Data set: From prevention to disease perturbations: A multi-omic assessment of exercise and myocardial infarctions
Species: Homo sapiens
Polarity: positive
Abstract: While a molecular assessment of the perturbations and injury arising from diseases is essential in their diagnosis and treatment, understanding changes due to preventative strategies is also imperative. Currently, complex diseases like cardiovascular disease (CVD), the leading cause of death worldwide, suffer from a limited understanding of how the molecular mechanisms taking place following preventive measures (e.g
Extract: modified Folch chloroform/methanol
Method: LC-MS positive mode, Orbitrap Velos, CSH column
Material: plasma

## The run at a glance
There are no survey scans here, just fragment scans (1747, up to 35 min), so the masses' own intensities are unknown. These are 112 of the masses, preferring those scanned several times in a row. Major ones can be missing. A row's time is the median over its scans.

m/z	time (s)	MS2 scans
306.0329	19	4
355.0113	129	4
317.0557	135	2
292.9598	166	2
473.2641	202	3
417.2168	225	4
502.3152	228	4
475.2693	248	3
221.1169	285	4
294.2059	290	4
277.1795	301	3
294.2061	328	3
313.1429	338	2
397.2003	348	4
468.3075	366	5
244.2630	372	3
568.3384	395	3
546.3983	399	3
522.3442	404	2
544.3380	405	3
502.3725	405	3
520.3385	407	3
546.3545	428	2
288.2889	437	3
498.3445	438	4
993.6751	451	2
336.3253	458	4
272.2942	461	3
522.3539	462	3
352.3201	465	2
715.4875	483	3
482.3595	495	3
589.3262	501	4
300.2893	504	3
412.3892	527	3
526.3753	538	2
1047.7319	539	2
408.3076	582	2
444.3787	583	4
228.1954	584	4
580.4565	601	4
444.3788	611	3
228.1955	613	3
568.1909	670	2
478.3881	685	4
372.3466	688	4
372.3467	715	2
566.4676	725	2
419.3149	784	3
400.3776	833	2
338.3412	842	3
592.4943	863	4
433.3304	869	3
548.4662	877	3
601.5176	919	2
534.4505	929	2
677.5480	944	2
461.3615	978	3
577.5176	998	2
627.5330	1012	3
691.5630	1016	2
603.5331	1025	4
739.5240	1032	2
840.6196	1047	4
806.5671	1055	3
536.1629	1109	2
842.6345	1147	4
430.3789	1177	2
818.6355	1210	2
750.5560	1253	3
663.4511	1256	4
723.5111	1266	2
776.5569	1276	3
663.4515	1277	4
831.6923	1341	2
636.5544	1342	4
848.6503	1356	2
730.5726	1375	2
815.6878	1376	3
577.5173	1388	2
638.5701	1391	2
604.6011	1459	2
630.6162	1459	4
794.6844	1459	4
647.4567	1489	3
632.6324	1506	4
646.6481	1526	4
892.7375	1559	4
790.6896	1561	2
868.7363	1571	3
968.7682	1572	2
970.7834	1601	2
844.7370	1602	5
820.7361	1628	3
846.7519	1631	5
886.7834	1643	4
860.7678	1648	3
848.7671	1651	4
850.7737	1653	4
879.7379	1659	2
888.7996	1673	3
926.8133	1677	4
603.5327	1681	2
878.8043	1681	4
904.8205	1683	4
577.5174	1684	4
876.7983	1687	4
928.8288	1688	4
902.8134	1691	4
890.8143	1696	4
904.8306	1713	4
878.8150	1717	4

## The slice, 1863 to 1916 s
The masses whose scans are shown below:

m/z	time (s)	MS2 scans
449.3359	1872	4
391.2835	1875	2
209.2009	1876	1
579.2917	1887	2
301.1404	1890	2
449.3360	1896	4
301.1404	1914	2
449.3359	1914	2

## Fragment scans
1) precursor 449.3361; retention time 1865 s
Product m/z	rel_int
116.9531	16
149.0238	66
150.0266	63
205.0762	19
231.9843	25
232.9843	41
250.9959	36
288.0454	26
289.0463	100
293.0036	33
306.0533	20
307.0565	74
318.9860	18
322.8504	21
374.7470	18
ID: Ion formula probably C26H45N2O4+. This scan alone may not settle the call.

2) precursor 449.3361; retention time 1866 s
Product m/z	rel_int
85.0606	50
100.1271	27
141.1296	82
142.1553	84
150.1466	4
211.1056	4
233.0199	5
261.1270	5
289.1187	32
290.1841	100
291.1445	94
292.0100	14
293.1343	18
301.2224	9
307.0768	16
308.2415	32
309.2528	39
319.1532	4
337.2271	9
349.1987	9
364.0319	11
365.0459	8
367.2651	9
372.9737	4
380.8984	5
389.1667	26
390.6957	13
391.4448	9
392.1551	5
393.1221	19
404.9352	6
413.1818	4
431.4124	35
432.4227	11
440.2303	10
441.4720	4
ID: Ion formula probably C26H45N2O4+. This scan alone may not settle the call. Some main peaks are unassigned, so the spectrum may be mixed.

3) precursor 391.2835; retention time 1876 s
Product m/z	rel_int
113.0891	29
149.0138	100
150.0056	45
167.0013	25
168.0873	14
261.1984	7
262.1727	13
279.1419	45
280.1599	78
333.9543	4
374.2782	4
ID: Ion formula probably C24H39O4+. This scan alone may not settle the call. Some main peaks are unassigned, so the spectrum may be mixed.

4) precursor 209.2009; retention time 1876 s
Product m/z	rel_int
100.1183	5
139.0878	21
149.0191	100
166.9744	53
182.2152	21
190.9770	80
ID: Reads as siloxane background ion. This scan alone may not settle the call. (p = 0.88)

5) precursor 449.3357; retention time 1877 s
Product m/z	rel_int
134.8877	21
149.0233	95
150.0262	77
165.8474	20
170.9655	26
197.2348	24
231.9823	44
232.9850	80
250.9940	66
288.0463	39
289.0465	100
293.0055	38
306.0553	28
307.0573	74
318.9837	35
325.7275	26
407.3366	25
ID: Ion formula probably C26H45N2O4+. This scan alone may not settle the call.

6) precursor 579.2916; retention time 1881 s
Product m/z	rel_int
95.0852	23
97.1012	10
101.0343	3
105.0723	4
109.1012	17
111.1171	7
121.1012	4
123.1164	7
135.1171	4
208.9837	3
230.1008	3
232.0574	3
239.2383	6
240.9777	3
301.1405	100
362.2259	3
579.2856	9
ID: Ion formula probably C32H44NaO8+. (p = 0.59).
Assigned peaks: 579.2856 precursor; 301.1405 C16H22NaO4+; 123.1164 C9H15+; 121.1012 C9H13+; 111.1171 C8H15+; 109.1012 C8H13+; 97.1012 C7H13+; 95.0852 C7H11+

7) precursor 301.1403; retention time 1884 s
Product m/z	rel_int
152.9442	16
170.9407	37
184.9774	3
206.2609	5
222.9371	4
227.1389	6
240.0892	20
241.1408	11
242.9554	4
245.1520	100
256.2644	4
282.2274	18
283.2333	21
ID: Ion formula probably C16H22NaO4+.

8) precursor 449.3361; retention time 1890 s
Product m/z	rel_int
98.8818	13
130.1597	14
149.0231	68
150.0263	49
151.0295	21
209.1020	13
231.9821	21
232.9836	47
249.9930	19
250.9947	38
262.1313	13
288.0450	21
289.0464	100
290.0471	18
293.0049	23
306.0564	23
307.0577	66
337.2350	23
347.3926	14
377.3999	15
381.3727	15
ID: Ion formula probably C26H45N2O4+. This scan alone may not settle the call.

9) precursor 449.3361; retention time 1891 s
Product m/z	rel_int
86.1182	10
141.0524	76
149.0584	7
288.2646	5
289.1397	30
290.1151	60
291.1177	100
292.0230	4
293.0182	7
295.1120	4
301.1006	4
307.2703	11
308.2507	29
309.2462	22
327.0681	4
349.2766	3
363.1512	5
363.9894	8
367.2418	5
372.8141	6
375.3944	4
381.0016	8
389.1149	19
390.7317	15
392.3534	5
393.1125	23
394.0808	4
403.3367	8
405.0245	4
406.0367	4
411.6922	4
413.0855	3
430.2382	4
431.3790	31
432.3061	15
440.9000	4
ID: Ion formula probably C26H45N2O4+. This scan alone may not settle the call. Some main peaks are unassigned, so the spectrum may be mixed.

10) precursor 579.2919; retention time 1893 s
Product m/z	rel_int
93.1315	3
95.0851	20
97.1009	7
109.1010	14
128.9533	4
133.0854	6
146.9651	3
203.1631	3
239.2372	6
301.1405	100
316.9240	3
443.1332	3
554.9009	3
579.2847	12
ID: Ion formula probably C32H44NaO8+. (p = 0.59).
Assigned peaks: 301.1405 C16H22NaO4+; 239.2372 C16H31O+; 109.1010 C8H13+; 97.1009 C7H13+; 95.0851 C7H11+

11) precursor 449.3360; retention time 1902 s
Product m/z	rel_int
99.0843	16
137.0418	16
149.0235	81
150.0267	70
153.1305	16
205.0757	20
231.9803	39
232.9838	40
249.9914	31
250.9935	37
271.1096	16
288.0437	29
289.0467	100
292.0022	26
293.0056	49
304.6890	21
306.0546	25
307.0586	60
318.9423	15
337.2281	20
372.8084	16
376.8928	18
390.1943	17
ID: Ion formula probably C26H45N2O4+. This scan alone may not settle the call.

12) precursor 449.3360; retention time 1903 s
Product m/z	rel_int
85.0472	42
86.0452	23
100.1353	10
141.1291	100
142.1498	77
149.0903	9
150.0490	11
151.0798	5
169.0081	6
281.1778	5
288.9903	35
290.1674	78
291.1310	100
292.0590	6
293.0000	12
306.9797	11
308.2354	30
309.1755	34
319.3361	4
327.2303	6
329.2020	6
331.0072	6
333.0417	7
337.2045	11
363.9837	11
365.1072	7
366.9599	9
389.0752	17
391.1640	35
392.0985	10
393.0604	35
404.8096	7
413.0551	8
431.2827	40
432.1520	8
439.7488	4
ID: Ion formula probably C26H45N2O4+. This scan alone may not settle the call. Some main peaks are unassigned, so the spectrum may be mixed.

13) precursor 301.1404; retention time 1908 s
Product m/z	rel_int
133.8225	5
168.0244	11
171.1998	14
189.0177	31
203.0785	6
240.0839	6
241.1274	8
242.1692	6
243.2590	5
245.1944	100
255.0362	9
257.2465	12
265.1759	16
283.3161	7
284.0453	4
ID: Ion formula probably C16H22NaO4+. This scan alone may not settle the call.

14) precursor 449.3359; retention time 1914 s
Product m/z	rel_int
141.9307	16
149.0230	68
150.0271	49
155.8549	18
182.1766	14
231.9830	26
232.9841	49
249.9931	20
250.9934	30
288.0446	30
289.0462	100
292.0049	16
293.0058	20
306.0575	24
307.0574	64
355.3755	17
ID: Ion formula probably C26H45N2O4+. This scan alone may not settle the call.

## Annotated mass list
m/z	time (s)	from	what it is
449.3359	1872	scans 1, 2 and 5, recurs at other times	tentatively C26H45N2O4+ (perhaps background, or a peak's tail)
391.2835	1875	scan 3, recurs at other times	tentatively C24H39O4+ (the spectrum may be mixed) (perhaps background, or a peak's tail)
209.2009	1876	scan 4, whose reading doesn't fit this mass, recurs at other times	unknown (perhaps background, or a peak's tail)
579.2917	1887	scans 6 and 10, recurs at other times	tentatively C32H44NaO8+ (perhaps background, or a peak's tail)
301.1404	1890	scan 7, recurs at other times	tentatively C16H22NaO4+ (perhaps background, or a peak's tail)
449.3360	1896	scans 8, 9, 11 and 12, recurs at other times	tentatively C26H45N2O4+ (perhaps background, or a peak's tail)
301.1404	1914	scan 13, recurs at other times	tentatively C16H22NaO4+ (perhaps background, or a peak's tail)
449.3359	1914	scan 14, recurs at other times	tentatively C26H45N2O4+ (perhaps background, or a peak's tail)